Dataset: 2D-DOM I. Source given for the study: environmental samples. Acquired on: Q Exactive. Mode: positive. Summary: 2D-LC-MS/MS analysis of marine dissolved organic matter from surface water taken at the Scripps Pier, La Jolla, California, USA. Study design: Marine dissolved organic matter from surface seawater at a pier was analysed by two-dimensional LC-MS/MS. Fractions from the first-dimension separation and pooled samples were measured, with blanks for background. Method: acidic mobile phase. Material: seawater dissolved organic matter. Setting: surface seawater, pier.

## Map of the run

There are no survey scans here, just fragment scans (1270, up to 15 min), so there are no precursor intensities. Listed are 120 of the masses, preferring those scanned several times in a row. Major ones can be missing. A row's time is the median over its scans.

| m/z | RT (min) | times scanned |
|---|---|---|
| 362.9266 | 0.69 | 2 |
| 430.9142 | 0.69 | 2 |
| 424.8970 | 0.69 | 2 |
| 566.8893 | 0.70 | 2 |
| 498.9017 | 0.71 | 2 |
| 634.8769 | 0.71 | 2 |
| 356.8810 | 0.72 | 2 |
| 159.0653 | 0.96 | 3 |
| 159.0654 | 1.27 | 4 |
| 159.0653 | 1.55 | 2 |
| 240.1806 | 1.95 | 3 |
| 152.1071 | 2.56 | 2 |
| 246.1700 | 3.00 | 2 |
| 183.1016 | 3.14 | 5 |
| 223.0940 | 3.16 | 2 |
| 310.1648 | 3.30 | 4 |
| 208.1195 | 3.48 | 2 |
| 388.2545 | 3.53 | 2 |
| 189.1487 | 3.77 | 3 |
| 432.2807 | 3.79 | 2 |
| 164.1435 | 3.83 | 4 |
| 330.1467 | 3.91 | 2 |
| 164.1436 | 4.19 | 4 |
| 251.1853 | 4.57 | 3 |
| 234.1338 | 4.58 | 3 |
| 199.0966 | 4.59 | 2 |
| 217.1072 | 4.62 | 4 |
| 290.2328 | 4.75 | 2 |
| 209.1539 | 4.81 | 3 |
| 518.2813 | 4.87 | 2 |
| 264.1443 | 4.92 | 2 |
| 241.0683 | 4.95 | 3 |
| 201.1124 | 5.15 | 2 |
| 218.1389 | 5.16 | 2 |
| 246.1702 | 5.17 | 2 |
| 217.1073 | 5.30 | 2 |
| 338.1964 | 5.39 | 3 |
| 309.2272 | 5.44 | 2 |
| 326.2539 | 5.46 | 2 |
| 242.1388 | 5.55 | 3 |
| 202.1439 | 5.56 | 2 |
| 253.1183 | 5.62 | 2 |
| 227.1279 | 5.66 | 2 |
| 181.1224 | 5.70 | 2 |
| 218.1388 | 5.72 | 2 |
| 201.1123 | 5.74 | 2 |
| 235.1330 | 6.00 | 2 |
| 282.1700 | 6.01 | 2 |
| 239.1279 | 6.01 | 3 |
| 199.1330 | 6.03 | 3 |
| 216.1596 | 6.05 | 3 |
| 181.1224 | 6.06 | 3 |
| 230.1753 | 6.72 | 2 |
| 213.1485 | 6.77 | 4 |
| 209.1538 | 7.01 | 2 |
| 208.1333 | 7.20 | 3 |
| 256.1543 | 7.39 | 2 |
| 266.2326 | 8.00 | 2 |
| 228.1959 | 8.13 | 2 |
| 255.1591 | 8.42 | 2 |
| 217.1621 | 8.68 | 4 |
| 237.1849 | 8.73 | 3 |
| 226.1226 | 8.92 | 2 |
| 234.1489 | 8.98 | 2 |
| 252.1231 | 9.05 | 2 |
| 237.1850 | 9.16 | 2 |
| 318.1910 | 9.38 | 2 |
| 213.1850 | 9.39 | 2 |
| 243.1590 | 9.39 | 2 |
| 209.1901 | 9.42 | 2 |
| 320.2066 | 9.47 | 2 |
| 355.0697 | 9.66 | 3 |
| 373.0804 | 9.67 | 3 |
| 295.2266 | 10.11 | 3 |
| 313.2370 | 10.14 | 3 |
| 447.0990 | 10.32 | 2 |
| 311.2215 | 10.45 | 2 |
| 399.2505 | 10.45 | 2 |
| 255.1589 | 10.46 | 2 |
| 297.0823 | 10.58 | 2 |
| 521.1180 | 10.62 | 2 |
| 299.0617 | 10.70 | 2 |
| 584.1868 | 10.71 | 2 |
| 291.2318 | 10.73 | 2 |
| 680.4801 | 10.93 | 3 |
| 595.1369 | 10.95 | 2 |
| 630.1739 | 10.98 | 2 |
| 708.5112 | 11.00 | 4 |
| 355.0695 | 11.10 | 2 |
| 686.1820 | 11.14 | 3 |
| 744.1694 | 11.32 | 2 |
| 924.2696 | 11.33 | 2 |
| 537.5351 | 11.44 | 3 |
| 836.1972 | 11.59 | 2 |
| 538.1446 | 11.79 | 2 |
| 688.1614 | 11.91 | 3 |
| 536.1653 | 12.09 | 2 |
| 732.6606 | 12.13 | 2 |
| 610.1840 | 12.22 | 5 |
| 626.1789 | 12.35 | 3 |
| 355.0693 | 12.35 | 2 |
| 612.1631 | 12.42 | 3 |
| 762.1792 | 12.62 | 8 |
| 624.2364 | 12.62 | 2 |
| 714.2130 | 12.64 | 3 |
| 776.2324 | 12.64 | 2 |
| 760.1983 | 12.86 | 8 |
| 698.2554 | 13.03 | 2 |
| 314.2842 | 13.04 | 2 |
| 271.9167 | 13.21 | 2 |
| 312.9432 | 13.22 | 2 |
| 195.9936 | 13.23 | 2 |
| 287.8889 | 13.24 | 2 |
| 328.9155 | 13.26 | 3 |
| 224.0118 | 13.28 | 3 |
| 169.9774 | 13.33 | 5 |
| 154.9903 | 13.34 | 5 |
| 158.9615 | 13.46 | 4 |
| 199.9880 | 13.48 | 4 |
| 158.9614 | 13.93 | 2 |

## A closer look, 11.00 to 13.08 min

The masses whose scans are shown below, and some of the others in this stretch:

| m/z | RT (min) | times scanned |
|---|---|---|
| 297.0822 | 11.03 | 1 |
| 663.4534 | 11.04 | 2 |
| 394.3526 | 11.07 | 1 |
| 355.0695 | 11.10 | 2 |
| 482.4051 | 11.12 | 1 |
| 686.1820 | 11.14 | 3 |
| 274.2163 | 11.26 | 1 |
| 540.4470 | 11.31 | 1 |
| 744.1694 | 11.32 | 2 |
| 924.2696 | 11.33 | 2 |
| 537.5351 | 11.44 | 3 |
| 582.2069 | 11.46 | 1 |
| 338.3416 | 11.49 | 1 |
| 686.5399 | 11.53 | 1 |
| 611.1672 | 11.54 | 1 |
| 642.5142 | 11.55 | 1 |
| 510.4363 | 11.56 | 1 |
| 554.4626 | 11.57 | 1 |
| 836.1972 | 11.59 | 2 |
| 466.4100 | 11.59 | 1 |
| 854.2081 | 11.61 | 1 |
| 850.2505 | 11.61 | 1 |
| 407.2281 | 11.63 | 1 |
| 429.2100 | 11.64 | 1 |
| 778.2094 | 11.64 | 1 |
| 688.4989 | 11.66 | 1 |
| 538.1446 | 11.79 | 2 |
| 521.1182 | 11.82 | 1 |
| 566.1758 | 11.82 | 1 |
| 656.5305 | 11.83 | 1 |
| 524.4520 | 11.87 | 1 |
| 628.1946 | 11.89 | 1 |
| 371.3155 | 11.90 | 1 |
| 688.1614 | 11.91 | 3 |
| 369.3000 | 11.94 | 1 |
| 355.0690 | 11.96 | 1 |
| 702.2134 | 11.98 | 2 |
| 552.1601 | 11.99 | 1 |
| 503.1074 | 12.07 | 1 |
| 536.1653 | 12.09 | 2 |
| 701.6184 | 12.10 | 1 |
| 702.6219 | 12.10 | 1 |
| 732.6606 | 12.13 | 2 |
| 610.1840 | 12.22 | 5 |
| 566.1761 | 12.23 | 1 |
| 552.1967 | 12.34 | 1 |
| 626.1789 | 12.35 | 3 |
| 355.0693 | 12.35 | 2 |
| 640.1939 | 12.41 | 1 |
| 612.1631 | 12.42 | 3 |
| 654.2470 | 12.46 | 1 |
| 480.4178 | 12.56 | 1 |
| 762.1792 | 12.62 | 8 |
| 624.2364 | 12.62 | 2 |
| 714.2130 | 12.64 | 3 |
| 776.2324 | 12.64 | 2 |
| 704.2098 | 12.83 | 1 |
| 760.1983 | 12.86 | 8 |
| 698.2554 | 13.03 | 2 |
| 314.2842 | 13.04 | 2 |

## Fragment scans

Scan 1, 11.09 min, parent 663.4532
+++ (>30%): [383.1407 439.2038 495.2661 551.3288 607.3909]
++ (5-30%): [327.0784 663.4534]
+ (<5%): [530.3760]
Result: Neutral formula C42H63O4P ([M+H]+); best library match Tris(2,4-di-tert-butylphenyl)phosphate, SMILES CC(C)(C)c1ccc(OP(=O)(Oc2ccc(C(C)(C)C)cc2C(C)(C)C)Oc2ccc(C(C)(C)C)cc2C(C)(C)C)c(C(C)(C)C)c1.

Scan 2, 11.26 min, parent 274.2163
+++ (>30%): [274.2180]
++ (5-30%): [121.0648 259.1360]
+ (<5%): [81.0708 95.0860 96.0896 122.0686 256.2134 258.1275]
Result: Fragments with one fitting formula: 121.0648 C8H9O+, 95.0860 C7H11+.

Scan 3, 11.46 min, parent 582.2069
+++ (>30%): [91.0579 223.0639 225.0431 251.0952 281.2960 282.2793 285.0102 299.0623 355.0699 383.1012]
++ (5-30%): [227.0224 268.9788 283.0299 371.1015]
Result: Reads as siloxane background ion. Estimated probability 0.95.

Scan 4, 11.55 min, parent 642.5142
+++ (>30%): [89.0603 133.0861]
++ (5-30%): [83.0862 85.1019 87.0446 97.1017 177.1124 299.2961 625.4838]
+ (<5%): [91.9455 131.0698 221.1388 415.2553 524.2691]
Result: [M+NH4]+ of C33H68O10; a weak lead is CCCCCCCCCCCCCCCOCCOCCOCCOCCOCCOCCOCCOCCOCCO or something close to it. Estimated probability 0.50. Class: Organooxygen compounds.

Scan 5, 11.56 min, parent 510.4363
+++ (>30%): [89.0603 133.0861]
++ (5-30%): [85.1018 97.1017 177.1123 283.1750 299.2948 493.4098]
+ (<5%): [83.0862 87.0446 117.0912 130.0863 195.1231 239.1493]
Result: Mass differences fit NH3 to 493.4098. [M+NH4]+ of C27H56O7; a weak lead is CCCCCCCCCCCCCCCOCCOCCOCCOCCOCCOCCO or something close to it. Estimated probability 0.51.

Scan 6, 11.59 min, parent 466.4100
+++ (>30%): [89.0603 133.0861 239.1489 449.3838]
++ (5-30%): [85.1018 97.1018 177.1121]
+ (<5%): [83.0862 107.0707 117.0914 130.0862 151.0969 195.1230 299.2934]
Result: Mass differences fit NH3 to 449.3838. [M+NH4]+ of C25H52O6; a weak lead is CCCCCCCCCCCCCCCOCCOCCOCCOCCOCCO or something close to it. Estimated probability 0.54. Class: Organooxygen compounds.

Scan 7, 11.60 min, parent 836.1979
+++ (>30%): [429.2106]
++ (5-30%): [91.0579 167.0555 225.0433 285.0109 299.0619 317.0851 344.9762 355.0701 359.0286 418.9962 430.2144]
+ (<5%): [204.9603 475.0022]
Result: Reads as siloxane background ion. A better scan would help confirm this. Estimated probability 0.93.

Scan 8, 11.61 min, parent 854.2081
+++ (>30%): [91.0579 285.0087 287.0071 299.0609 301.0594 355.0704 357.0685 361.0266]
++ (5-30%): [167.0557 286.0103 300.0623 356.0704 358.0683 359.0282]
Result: Unknown.

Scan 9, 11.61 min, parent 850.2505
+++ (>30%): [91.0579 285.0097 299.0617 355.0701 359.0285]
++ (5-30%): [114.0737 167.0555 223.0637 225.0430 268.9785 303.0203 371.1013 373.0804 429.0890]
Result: Reads as siloxane background ion. Estimated probability 0.95.

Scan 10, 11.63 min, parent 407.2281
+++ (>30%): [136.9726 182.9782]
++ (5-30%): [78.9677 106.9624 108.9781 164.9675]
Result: C20H39O4S2+; most likely C20H38O4S2 as [M+H]+. No structure assigned. Estimated probability 0.88.
Ranked candidates for C20H38O4S2 [M+H]+: 40% CCCCC(CC)COC(=O)CSSCC(=O)OCC(CC)CCCC; 6% CC(C)CCCCCOC(=O)CSSCC(=O)OCCCCCC(C)C; 4% octyl 2-[(2-octoxy-2-oxoethyl)disulfanyl]acetate, CCCCCCCCOC(=O)CSSCC(=O)OCCCCCCCC; 50% none of these

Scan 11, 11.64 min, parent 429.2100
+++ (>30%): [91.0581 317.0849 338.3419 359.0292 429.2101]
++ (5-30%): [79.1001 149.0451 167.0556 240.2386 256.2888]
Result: Comes out with scan 10, and the two masses fit one molecule, C20H38O4S2, as [M+H]+ there and [M+Na]+ here. Without that clue: Reads as siloxane background ion. Estimated probability 0.95.

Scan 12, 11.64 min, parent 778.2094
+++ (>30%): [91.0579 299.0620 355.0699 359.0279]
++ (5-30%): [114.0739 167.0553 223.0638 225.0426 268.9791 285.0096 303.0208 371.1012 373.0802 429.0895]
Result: Reads as siloxane background ion. Estimated probability 0.95.

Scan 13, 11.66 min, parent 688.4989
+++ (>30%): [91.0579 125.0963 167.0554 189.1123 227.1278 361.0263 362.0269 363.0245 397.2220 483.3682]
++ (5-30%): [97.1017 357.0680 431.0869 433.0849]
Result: Ion formula C37H70NO10+; adduct and structure open.

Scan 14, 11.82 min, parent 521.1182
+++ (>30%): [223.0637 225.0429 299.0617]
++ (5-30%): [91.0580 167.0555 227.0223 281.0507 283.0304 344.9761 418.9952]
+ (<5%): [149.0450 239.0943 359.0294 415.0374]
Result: Reads as siloxane background ion. Estimated probability 0.95.

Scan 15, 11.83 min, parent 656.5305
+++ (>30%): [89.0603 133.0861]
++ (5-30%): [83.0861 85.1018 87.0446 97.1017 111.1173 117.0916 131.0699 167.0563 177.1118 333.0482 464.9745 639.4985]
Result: [M+NH4]+ of C34H70O10; a weak lead is CCCCCCCCCCCCCCCCOCCOCCOCCOCCOCCOCCOCCOCCOCCO or something close to it. Estimated probability 0.67. Class: Organooxygen compounds.

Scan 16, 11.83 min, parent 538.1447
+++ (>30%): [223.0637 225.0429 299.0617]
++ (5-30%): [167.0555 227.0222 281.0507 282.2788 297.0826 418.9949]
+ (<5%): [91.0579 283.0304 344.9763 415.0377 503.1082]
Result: Reads as siloxane background ion. Estimated probability 0.95.

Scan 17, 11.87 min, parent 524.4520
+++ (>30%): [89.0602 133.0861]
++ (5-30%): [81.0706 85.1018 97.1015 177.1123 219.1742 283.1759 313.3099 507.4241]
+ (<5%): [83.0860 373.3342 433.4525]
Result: [M+NH4]+ of C28H58O7; a weak lead is CCCCCCCCCCCCCCCCOCCOCCOCCOCCOCCOCCO or something close to it. Estimated probability 0.56. Class: Organooxygen compounds.

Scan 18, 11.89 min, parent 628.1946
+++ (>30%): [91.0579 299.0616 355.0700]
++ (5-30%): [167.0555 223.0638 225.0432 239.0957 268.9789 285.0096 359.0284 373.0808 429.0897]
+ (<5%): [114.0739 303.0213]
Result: Reads as siloxane background ion. Estimated probability 0.95.

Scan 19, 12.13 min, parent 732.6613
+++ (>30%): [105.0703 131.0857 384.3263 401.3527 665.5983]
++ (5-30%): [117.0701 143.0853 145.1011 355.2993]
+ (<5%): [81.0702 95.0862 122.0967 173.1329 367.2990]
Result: Fragments with one fitting formula: 145.1011 C11H13+, 143.0853 C11H11+, 131.0857 C10H11+, 117.0701 C9H9+, 105.0703 C8H9+. Formula candidates: C45H86N3O4+ 0.19.

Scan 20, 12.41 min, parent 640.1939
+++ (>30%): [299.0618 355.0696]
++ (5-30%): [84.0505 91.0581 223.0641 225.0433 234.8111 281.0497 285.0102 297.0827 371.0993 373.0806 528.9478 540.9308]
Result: Reads as siloxane background ion. Estimated probability 0.95.

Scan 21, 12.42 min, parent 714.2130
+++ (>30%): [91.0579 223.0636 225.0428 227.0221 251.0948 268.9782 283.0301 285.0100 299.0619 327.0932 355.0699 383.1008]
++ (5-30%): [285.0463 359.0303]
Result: Reads as siloxane background ion. Estimated probability 0.95.

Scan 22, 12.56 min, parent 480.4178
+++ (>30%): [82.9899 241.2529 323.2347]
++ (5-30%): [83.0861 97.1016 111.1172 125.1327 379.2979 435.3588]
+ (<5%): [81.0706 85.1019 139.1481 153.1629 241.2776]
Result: Fragments with one fitting formula: 125.1327 C9H17+, 111.1172 C8H15+, 97.1016 C7H13+, 83.0861 C6H11+. Formula candidates: C31H55NNaO+ 0.08.

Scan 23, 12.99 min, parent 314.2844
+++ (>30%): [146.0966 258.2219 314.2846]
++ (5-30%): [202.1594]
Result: Ion formula C22H36N+; adduct and structure open. Estimated probability 0.99.

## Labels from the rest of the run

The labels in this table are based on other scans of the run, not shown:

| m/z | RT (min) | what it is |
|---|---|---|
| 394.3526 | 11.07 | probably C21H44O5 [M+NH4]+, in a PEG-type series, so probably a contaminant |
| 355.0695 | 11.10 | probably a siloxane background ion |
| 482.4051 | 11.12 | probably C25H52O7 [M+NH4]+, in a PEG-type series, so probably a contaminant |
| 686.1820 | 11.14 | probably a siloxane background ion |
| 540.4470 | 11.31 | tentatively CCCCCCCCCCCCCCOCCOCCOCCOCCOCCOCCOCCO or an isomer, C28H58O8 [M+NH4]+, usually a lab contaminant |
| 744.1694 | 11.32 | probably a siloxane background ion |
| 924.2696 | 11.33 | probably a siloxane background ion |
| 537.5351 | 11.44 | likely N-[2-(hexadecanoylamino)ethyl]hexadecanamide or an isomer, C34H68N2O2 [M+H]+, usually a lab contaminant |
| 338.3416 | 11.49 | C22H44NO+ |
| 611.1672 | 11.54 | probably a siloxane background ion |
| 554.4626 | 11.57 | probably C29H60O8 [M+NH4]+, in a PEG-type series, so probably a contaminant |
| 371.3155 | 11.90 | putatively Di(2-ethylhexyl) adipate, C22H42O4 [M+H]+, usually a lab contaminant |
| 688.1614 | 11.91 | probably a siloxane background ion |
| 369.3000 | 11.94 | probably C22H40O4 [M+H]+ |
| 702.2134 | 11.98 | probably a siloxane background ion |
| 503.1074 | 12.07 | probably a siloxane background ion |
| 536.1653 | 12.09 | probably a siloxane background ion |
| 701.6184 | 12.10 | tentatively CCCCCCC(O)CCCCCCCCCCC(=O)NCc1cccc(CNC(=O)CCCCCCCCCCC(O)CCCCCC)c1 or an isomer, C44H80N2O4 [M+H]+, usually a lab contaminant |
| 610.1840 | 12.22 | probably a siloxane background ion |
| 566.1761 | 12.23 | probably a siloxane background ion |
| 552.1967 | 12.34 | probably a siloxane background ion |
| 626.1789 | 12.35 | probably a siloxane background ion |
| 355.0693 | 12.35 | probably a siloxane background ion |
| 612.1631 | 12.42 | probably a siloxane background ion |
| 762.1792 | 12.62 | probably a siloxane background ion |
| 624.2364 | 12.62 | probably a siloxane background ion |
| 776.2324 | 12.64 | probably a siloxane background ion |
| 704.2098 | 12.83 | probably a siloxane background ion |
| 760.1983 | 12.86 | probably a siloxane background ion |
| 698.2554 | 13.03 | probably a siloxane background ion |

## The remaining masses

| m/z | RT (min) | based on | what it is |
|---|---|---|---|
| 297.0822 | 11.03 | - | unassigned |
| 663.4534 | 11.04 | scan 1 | putatively Tris(2,4-di-tert-butylphenyl)phosphate, C42H63O4P [M+H]+, usually a lab contaminant |
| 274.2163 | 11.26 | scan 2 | unassigned |
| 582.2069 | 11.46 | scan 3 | probably a siloxane background ion |
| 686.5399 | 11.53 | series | probably a PEG-type polymer or detergent, in a series 44.026 Da apart in neutral mass |
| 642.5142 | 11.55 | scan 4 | tentatively CCCCCCCCCCCCCCCOCCOCCOCCOCCOCCOCCOCCOCCOCCO or an isomer, C33H68O10 [M+NH4]+, usually a lab contaminant |
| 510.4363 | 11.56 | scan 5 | tentatively CCCCCCCCCCCCCCCOCCOCCOCCOCCOCCOCCO or an isomer, C27H56O7 [M+NH4]+, usually a lab contaminant |
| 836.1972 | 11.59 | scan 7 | probably a siloxane background ion |
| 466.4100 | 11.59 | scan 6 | tentatively CCCCCCCCCCCCCCCOCCOCCOCCOCCOCCO or an isomer, C25H52O6 [M+NH4]+, usually a lab contaminant |
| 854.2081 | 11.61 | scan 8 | unassigned |
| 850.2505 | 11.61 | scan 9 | probably a siloxane background ion |
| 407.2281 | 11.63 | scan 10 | probably C20H38O4S2 [M+H]+ |
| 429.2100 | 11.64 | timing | probably [M+Na]+ of the molecule that gives 407.2281 (C20H38O4S2) |
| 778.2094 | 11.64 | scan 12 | probably a siloxane background ion |
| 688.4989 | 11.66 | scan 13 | probably C37H70NO10+ |
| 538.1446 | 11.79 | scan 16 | probably a siloxane background ion |
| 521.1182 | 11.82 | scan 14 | probably a siloxane background ion |
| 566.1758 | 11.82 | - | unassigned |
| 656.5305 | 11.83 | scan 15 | tentatively CCCCCCCCCCCCCCCCOCCOCCOCCOCCOCCOCCOCCOCCOCCO or an isomer, C34H70O10 [M+NH4]+, usually a lab contaminant |
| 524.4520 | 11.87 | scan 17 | tentatively CCCCCCCCCCCCCCCCOCCOCCOCCOCCOCCOCCO or an isomer, C28H58O7 [M+NH4]+, usually a lab contaminant |
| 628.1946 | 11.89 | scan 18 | probably a siloxane background ion |
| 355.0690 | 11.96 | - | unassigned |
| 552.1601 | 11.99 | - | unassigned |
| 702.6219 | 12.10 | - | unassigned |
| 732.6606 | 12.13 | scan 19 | unassigned |
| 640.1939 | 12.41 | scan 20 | probably a siloxane background ion |
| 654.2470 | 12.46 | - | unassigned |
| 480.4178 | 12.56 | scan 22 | unassigned |
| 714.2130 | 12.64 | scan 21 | probably a siloxane background ion |
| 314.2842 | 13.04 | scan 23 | C22H36N+ |

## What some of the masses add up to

- At 11.63 min, 2 masses probably come from one molecule, C20H38O4S2: 407.2281 [M+H]+ and 429.2100 [M+Na]+.